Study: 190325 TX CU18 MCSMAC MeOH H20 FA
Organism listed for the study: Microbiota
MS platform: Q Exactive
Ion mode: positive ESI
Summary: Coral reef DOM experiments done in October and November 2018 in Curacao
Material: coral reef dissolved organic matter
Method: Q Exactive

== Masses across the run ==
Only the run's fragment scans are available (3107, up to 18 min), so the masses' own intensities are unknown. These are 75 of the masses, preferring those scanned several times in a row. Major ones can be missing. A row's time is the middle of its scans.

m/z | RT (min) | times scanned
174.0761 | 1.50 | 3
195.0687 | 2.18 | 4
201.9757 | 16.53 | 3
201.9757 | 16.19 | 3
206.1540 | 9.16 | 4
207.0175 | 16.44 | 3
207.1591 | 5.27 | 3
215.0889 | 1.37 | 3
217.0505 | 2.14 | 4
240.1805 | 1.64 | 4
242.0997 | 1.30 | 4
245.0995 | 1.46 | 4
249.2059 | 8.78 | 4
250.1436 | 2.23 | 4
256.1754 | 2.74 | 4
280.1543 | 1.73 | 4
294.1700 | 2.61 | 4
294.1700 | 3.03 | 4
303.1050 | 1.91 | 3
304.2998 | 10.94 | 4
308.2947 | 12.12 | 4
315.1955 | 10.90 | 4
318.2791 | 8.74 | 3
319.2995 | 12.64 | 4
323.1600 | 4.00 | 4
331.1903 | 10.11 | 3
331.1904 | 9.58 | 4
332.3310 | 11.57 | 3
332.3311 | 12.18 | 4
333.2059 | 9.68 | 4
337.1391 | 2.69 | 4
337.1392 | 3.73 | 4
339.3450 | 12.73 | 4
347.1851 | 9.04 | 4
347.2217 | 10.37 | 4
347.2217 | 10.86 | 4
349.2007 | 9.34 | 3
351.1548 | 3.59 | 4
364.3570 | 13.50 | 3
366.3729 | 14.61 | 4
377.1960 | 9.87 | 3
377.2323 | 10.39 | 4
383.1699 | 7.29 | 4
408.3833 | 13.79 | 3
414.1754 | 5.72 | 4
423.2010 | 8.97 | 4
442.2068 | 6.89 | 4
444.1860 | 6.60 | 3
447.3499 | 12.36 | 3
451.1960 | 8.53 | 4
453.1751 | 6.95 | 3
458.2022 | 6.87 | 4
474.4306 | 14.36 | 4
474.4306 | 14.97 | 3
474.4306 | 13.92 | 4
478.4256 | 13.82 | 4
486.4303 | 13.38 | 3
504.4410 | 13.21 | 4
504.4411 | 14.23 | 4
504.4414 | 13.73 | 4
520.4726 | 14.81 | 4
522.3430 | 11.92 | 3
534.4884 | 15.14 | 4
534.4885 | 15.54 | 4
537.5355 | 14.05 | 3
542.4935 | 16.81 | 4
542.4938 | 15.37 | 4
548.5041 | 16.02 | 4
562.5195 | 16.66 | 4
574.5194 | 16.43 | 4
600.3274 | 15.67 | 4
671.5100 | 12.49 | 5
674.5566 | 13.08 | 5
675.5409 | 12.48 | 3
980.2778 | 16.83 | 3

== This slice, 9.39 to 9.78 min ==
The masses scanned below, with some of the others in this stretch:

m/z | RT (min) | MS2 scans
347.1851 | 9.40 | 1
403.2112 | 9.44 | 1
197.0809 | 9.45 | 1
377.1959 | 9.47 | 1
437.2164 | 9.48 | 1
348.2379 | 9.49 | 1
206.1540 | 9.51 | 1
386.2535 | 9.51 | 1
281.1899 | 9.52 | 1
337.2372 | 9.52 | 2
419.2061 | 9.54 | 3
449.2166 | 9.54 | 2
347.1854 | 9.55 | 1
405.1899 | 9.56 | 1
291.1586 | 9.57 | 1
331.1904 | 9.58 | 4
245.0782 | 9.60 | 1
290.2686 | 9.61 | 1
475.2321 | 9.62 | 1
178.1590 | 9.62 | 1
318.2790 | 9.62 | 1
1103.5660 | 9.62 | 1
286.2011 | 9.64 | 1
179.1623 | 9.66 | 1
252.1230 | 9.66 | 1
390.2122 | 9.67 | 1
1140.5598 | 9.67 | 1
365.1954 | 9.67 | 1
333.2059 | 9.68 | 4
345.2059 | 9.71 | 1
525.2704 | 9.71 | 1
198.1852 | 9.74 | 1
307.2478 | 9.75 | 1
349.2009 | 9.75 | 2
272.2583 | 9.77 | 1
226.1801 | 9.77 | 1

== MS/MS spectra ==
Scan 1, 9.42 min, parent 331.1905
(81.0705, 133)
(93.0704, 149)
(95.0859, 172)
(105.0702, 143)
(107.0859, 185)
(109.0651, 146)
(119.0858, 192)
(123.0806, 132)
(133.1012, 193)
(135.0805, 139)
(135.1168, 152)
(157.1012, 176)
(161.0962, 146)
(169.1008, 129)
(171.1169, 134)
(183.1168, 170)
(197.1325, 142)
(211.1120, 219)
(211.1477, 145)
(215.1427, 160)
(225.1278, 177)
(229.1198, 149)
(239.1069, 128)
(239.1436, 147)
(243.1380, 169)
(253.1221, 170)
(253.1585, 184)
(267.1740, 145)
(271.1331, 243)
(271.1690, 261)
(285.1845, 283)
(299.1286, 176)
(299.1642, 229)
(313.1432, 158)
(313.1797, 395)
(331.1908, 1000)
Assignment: The ion is C20H27O4+. (p = 1.00).
Assigned peaks: m/z 331.1908 C20H27O4+ precursor | m/z 313.1797 C20H25O3+ | m/z 299.1642 C19H23O3+ | m/z 271.1690 C18H23O2+ | m/z 271.1331 C17H19O3+ | m/z 267.1740 C19H23O+ | m/z 253.1585 C18H21O+ | m/z 253.1221 C17H17O2+ | m/z 243.1380 C16H19O2+ | m/z 239.1436 C17H19O+ | m/z 225.1278 C16H17O+ | m/z 215.1427 C15H19O+ | m/z 211.1477 C16H19+ | m/z 211.1120 C15H15O+ | m/z 197.1325 C15H17+ | m/z 183.1168 C14H15+ | m/z 171.1169 C13H15+ | m/z 169.1008 C13H13+ | m/z 161.0962 C11H13O+ | m/z 157.1012 C12H13+ | m/z 135.1168 C10H15+ | m/z 135.0805 C9H11O+ | m/z 133.1012 C10H13+ | m/z 123.0806 C8H11O+ | m/z 119.0858 C9H11+ | m/z 109.0651 C7H9O+ | m/z 107.0859 C8H11+ | m/z 105.0702 C8H9+ | m/z 95.0859 C7H11+ | m/z 93.0704 C7H9+ | m/z 81.0705 C6H9+

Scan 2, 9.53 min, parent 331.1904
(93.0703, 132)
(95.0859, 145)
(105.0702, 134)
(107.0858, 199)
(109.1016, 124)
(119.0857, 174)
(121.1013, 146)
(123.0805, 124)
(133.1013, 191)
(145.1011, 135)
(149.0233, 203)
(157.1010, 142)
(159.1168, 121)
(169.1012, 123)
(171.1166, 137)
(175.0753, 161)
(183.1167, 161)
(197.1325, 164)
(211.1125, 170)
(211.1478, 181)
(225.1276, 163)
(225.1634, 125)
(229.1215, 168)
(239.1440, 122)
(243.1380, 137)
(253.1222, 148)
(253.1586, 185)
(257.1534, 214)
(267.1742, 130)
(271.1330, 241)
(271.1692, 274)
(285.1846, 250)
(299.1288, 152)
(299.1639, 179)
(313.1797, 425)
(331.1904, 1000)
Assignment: The ion is C20H27O4+. (p = 1.00).
Assigned peaks: m/z 331.1904 C20H27O4+ precursor | m/z 313.1797 C20H25O3+ | m/z 299.1639 C19H23O3+ | m/z 285.1846 C19H25O2+ | m/z 271.1692 C18H23O2+ | m/z 271.1330 C17H19O3+ | m/z 267.1742 C19H23O+ | m/z 257.1534 C17H21O2+ | m/z 253.1586 C18H21O+ | m/z 253.1222 C17H17O2+ | m/z 243.1380 C16H19O2+ | m/z 239.1440 C17H19O+ | m/z 225.1634 C17H21+ | m/z 225.1276 C16H17O+ | m/z 211.1478 C16H19+ | m/z 211.1125 C15H15O+ | m/z 197.1325 C15H17+ | m/z 183.1167 C14H15+ | m/z 175.0753 C11H11O2+ | m/z 171.1166 C13H15+ | m/z 169.1012 C13H13+ | m/z 159.1168 C12H15+ | m/z 157.1010 C12H13+ | m/z 149.0233 C8H5O3+ | m/z 145.1011 C11H13+ | m/z 133.1013 C10H13+ | m/z 123.0805 C8H11O+ | m/z 121.1013 C9H13+ | m/z 119.0857 C9H11+ | m/z 109.1016 C8H13+ | m/z 107.0858 C8H11+ | m/z 105.0702 C8H9+ | m/z 95.0859 C7H11+ | m/z 93.0703 C7H9+

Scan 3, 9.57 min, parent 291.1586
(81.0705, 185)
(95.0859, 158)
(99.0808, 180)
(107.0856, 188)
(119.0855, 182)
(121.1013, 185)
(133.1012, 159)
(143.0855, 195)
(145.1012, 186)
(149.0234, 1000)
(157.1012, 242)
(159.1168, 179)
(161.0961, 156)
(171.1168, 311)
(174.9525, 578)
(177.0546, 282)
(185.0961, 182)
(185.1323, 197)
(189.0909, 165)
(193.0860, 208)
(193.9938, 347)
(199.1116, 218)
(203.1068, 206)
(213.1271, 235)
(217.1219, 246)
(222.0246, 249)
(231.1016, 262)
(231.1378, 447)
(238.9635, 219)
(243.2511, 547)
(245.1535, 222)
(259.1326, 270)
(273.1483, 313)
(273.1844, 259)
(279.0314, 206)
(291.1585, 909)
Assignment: The ion is C17H23O4+. (p = 0.96).
Assigned peaks: m/z 291.1585 C17H23O4+ precursor | m/z 273.1483 C17H21O3+ | m/z 259.1326 C16H19O3+ | m/z 245.1535 C16H21O2+ | m/z 231.1378 C15H19O2+ | m/z 231.1016 C14H15O3+ | m/z 217.1219 C14H17O2+ | m/z 213.1271 C15H17O+ | m/z 203.1068 C13H15O2+ | m/z 199.1116 C14H15O+ | m/z 193.0860 C11H13O3+ | m/z 189.0909 C12H13O2+ | m/z 185.1323 C14H17+ | m/z 185.0961 C13H13O+ | m/z 177.0546 C10H9O3+ | m/z 171.1168 C13H15+ | m/z 161.0961 C11H13O+ | m/z 159.1168 C12H15+ | m/z 157.1012 C12H13+ | m/z 149.0234 C8H5O3+ | m/z 145.1012 C11H13+ | m/z 143.0855 C11H11+ | m/z 133.1012 C10H13+ | m/z 121.1013 C9H13+ | m/z 119.0855 C9H11+ | m/z 107.0856 C8H11+ | m/z 99.0808 C6H11O+ | m/z 95.0859 C7H11+ | m/z 81.0705 C6H9+

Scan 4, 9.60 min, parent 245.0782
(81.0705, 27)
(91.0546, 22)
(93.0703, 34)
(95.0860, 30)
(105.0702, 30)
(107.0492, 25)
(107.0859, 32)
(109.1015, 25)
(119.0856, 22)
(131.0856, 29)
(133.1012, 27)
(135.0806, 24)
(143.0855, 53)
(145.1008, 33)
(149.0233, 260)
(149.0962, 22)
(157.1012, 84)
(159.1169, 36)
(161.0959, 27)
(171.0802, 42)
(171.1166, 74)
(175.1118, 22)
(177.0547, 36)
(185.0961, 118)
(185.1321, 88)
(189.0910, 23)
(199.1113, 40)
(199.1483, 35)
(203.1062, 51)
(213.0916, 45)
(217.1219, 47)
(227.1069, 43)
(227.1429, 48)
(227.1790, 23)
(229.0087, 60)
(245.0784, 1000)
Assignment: Likely formula C12H14O4 ([M+Na]+, ion C12H14NaO4+). (p = 0.90).
Assigned peaks: m/z 245.0784 C12H14NaO4+ precursor | m/z 177.0547 C10H9O3+ | m/z 171.0802 C12H11O+ | m/z 161.0959 C11H13O+ | m/z 149.0962 C10H13O+ | m/z 149.0233 C8H5O3+ | m/z 143.0855 C11H11+ | m/z 135.0806 C9H11O+ | m/z 133.1012 C10H13+ | m/z 131.0856 C10H11+ | m/z 119.0856 C9H11+ | m/z 109.1015 C8H13+ | m/z 107.0859 C8H11+ | m/z 107.0492 C7H7O+ | m/z 105.0702 C8H9+ | m/z 95.0860 C7H11+ | m/z 93.0703 C7H9+ | m/z 91.0546 C7H7+ | m/z 81.0705 C6H9+

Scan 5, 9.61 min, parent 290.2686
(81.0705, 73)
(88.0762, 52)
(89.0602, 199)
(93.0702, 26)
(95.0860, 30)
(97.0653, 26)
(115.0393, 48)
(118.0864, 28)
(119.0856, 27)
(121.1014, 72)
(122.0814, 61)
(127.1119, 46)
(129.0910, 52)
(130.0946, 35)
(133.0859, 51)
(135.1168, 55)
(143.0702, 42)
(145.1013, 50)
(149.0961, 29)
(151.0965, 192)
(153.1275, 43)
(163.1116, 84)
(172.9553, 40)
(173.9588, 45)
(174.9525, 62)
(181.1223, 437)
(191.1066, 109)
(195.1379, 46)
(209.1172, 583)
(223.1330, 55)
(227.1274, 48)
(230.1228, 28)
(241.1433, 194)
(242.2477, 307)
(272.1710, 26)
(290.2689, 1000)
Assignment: Small ions: 133.0859 C6H13O3+, 122.0814 C4H12NO3+, 89.0602 C4H9O2+, 88.0762 C4H10NO+, 81.0705 C6H9+. Commonly read as 89.0602 (polyethylene glycol unit), though other structures fit. No formula scored well. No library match.

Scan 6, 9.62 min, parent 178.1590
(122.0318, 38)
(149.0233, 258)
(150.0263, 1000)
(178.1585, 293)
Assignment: Tentative composition C12H20N+. The call may need more than this one scan. Much of the strong signal is not assigned to this ion.

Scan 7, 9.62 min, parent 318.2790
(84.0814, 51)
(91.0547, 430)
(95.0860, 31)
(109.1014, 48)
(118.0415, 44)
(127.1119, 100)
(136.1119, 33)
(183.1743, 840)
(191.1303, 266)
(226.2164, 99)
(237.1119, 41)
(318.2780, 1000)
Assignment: The ion is C21H36NO+. (p = 1.00). Likely class: Benzene and substituted derivatives.
Assigned peaks: m/z 318.2780 C21H36NO+ precursor | m/z 226.2164 C14H28NO+ | m/z 191.1303 C12H17NO+• | m/z 183.1743 C12H23O+ | m/z 127.1119 C8H15O+ | m/z 109.1014 C8H13+ | m/z 91.0547 C7H7+ | m/z 84.0814 C5H10N+

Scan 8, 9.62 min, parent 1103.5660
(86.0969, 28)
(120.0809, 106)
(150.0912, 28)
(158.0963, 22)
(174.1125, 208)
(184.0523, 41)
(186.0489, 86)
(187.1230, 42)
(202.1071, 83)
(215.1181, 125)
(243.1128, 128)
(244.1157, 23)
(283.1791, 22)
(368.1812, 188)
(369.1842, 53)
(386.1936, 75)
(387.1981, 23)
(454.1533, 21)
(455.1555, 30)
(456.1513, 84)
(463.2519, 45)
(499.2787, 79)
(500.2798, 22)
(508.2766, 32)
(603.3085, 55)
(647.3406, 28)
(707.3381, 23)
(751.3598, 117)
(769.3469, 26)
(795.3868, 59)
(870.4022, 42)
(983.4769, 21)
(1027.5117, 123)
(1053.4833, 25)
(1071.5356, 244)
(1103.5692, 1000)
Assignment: Small ions: 174.1125 C8H16NO3+, 120.0809 C8H10N+, 86.0969 C5H12N+. Commonly read as 120.0809 (phenylalanine immonium), though other structures fit. No formula scored well. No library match.

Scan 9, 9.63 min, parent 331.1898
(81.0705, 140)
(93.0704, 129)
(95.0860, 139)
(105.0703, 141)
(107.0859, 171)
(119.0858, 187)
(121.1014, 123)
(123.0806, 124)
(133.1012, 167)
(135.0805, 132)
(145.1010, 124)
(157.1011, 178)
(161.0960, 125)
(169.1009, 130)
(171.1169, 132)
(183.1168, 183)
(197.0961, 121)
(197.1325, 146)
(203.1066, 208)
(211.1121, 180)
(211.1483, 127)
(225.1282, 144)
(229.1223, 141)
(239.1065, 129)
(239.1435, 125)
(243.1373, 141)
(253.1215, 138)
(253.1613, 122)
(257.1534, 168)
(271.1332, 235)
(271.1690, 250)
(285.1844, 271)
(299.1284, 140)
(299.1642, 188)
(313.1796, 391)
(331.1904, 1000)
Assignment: The ion is C20H27O4+. (p = 1.00).
Assigned peaks: m/z 331.1904 C20H27O4+ precursor | m/z 313.1796 C20H25O3+ | m/z 299.1642 C19H23O3+ | m/z 271.1690 C18H23O2+ | m/z 271.1332 C17H19O3+ | m/z 257.1534 C17H21O2+ | m/z 239.1435 C17H19O+ | m/z 229.1223 C15H17O2+ | m/z 225.1282 C16H17O+ | m/z 211.1483 C16H19+ | m/z 211.1121 C15H15O+ | m/z 203.1066 C13H15O2+ | m/z 197.1325 C15H17+ | m/z 197.0961 C14H13O+ | m/z 183.1168 C14H15+ | m/z 171.1169 C13H15+ | m/z 169.1009 C13H13+ | m/z 161.0960 C11H13O+ | m/z 157.1011 C12H13+ | m/z 145.1010 C11H13+ | m/z 135.0805 C9H11O+ | m/z 133.1012 C10H13+ | m/z 123.0806 C8H11O+ | m/z 121.1014 C9H13+ | m/z 119.0858 C9H11+ | m/z 107.0859 C8H11+ | m/z 105.0703 C8H9+ | m/z 95.0860 C7H11+ | m/z 93.0704 C7H9+ | m/z 81.0705 C6H9+

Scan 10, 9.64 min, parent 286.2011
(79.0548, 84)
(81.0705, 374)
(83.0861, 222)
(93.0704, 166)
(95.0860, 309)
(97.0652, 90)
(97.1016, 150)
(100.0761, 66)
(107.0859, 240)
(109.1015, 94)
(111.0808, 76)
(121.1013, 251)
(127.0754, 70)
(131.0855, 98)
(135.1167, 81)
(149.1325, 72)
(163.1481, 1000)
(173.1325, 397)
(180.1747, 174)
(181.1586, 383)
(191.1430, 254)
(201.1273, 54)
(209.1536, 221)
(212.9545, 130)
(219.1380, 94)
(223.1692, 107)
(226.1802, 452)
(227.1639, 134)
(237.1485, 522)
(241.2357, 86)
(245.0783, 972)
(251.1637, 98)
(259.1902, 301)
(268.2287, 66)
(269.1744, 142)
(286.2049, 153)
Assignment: The ion is C15H28NO4+. (p = 0.99).
Assigned peaks: m/z 286.2049 C15H28NO4+ precursor | m/z 269.1744 C15H25O4+ | m/z 259.1902 C14H27O4+ | m/z 237.1485 C14H21O3+ | m/z 227.1639 C13H23O3+ | m/z 226.1802 C13H24NO2+ | m/z 223.1692 C14H23O2+ | m/z 219.1380 C14H19O2+ | m/z 209.1536 C13H21O2+ | m/z 201.1273 C14H17O+ | m/z 191.1430 C13H19O+ | m/z 181.1586 C12H21O+ | m/z 180.1747 C12H22N+ | m/z 173.1325 C13H17+ | m/z 163.1481 C12H19+ | m/z 149.1325 C11H17+ | m/z 135.1167 C10H15+ | m/z 131.0855 C10H11+ | m/z 127.0754 C7H11O2+ | m/z 121.1013 C9H13+ | m/z 111.0808 C7H11O+ | m/z 109.1015 C8H13+ | m/z 107.0859 C8H11+ | m/z 97.1016 C7H13+ | m/z 97.0652 C6H9O+ | m/z 95.0860 C7H11+ | m/z 93.0704 C7H9+ | m/z 83.0861 C6H11+ | m/z 81.0705 C6H9+ | m/z 79.0548 C6H7+

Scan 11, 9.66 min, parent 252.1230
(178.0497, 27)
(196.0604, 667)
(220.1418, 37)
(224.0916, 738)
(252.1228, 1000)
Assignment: Likely CCOC(=O)c1cc(C(=O)OCC)c(C)nc1C (C13H17NO4, [M+H]+). (p = 0.73). Likely class: Pyridines and derivatives.
Chance of each structure for C13H17NO4 [M+H]+: CCOC(=O)c1cc(C(=O)OCC)c(C)nc1C (73%) | diethyl 2-ethylpyridine-3,5-dicarboxylate, CCOC(=O)c1cnc(CC)c(C(=O)OCC)c1 (8%) | none of these (19%)
Assigned peaks: m/z 252.1228 C13H18NO4+ precursor | m/z 224.0916 C11H14NO4+ | m/z 196.0604 C9H10NO4+

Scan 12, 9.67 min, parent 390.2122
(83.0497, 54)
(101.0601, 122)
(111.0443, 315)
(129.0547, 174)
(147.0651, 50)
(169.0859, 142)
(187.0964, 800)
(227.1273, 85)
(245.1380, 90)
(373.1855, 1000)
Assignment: The ion is C18H32NO8+. (p = 1.00). Likely class: Carboxylic acids and derivatives.
Assigned peaks: m/z 373.1855 C18H29O8+ | m/z 245.1380 C12H21O5+ | m/z 227.1273 C12H19O4+ | m/z 187.0964 C9H15O4+ | m/z 169.0859 C9H13O3+ | m/z 147.0651 C6H11O4+ | m/z 129.0547 C6H9O3+ | m/z 111.0443 C6H7O2+ | m/z 101.0601 C5H9O2+ | m/z 83.0497 C5H7O+

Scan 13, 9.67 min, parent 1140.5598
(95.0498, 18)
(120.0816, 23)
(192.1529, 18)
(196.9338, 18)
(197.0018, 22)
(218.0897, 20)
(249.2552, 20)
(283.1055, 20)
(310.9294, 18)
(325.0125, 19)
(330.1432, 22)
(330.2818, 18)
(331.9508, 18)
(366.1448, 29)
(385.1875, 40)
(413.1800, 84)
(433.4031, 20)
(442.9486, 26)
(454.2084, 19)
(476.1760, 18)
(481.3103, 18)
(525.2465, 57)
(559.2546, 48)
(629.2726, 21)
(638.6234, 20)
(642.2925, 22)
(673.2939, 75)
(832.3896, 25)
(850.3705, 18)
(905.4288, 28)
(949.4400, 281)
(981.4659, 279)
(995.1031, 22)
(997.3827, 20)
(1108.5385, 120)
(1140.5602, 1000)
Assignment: Neutral losses: CH4O to 1108.5385. Small ions: 95.0498 C6H7O+. No formula scored well. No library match.

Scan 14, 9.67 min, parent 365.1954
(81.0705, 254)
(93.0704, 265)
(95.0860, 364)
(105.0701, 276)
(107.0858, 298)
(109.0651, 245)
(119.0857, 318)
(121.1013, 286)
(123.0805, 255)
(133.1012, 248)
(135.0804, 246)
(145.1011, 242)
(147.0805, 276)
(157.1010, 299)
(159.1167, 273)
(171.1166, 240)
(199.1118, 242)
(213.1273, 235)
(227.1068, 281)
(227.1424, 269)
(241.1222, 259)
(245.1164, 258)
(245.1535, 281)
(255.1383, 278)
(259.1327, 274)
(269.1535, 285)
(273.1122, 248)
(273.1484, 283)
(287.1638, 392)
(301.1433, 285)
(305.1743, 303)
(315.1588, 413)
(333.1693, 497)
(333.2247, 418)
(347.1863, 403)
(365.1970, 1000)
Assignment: The ion is C20H29O6+. (p = 0.99).
Assigned peaks: m/z 365.1970 C20H29O6+ precursor | m/z 347.1863 C20H27O5+ | m/z 315.1588 C19H23O4+ | m/z 301.1433 C18H21O4+ | m/z 273.1484 C17H21O3+ | m/z 269.1535 C18H21O2+ | m/z 259.1327 C16H19O3+ | m/z 255.1383 C17H19O2+ | m/z 245.1535 C16H21O2+ | m/z 213.1273 C15H17O+ | m/z 199.1118 C14H15O+ | m/z 171.1166 C13H15+ | m/z 159.1167 C12H15+ | m/z 157.1010 C12H13+ | m/z 147.0805 C10H11O+ | m/z 145.1011 C11H13+ | m/z 135.0804 C9H11O+ | m/z 133.1012 C10H13+ | m/z 123.0805 C8H11O+ | m/z 121.1013 C9H13+ | m/z 119.0857 C9H11+ | m/z 109.0651 C7H9O+ | m/z 107.0858 C8H11+ | m/z 105.0701 C8H9+ | m/z 95.0860 C7H11+ | m/z 93.0704 C7H9+ | m/z 81.0705 C6H9+

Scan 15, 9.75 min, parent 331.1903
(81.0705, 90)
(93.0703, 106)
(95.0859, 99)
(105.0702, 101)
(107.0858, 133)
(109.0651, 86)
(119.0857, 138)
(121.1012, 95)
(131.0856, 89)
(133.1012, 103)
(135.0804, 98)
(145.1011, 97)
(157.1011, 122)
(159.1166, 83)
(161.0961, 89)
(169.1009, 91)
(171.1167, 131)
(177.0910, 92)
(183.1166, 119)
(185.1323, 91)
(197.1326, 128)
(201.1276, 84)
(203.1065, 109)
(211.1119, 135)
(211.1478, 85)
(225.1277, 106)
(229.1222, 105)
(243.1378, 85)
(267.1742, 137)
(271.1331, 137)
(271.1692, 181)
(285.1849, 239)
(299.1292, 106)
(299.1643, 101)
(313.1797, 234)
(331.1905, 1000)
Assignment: The ion is C20H27O4+. (p = 0.99).
Assigned peaks: m/z 331.1905 C20H27O4+ precursor | m/z 313.1797 C20H25O3+ | m/z 299.1643 C19H23O3+ | m/z 285.1849 C19H25O2+ | m/z 271.1692 C18H23O2+ | m/z 271.1331 C17H19O3+ | m/z 267.1742 C19H23O+ | m/z 243.1378 C16H19O2+ | m/z 229.1222 C15H17O2+ | m/z 225.1277 C16H17O+ | m/z 211.1478 C16H19+ | m/z 211.1119 C15H15O+ | m/z 203.1065 C13H15O2+ | m/z 201.1276 C14H17O+ | m/z 197.1326 C15H17+ | m/z 185.1323 C14H17+ | m/z 183.1166 C14H15+ | m/z 177.0910 C11H13O2+ | m/z 171.1167 C13H15+ | m/z 169.1009 C13H13+ | m/z 161.0961 C11H13O+ | m/z 159.1166 C12H15+ | m/z 157.1011 C12H13+ | m/z 145.1011 C11H13+ | m/z 135.0804 C9H11O+ | m/z 133.1012 C10H13+ | m/z 131.0856 C10H11+ | m/z 121.1012 C9H13+ | m/z 119.0857 C9H11+ | m/z 109.0651 C7H9O+ | m/z 107.0858 C8H11+ | m/z 105.0702 C8H9+ | m/z 95.0859 C7H11+ | m/z 93.0703 C7H9+ | m/z 81.0705 C6H9+

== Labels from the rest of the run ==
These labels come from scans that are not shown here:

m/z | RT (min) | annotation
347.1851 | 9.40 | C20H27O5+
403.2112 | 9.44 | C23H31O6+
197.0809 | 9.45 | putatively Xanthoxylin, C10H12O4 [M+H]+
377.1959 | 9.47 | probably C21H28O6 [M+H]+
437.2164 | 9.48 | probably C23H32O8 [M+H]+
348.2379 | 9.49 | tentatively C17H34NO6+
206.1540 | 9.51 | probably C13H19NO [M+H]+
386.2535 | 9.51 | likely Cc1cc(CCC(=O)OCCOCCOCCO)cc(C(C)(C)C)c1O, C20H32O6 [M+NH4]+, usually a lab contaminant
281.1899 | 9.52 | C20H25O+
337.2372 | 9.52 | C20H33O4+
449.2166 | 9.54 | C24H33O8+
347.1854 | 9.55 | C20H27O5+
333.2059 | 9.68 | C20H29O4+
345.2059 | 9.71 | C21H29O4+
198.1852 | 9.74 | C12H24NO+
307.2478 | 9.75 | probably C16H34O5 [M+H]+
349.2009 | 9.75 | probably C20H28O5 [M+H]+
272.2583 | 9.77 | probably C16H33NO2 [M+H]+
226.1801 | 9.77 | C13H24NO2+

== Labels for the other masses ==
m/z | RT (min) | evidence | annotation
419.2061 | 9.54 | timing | probably [M+H-H2O]+ of the molecule that gives 437.2164 (C23H32O8)
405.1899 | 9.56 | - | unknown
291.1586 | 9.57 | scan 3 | C17H23O4+
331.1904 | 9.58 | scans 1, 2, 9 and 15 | C20H27O4+
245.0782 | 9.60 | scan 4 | probably C12H14O4 [M+Na]+
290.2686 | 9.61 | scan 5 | unknown
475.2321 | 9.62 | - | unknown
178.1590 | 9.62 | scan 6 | tentatively C12H20N+ (the spectrum may be mixed)
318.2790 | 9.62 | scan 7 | C21H36NO+
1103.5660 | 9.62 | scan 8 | unknown
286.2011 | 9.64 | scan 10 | C15H28NO4+
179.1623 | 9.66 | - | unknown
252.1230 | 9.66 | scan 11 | likely CCOC(=O)c1cc(C(=O)OCC)c(C)nc1C, C13H17NO4 [M+H]+
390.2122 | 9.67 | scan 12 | C18H32NO8+
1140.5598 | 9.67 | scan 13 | unknown
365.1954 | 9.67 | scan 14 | C20H29O6+
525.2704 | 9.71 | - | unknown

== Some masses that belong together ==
- At 9.48 min, 2 masses probably come from one molecule, C23H32O8: 437.2164 [M+H]+ and 419.2061 [M+H-H2O]+.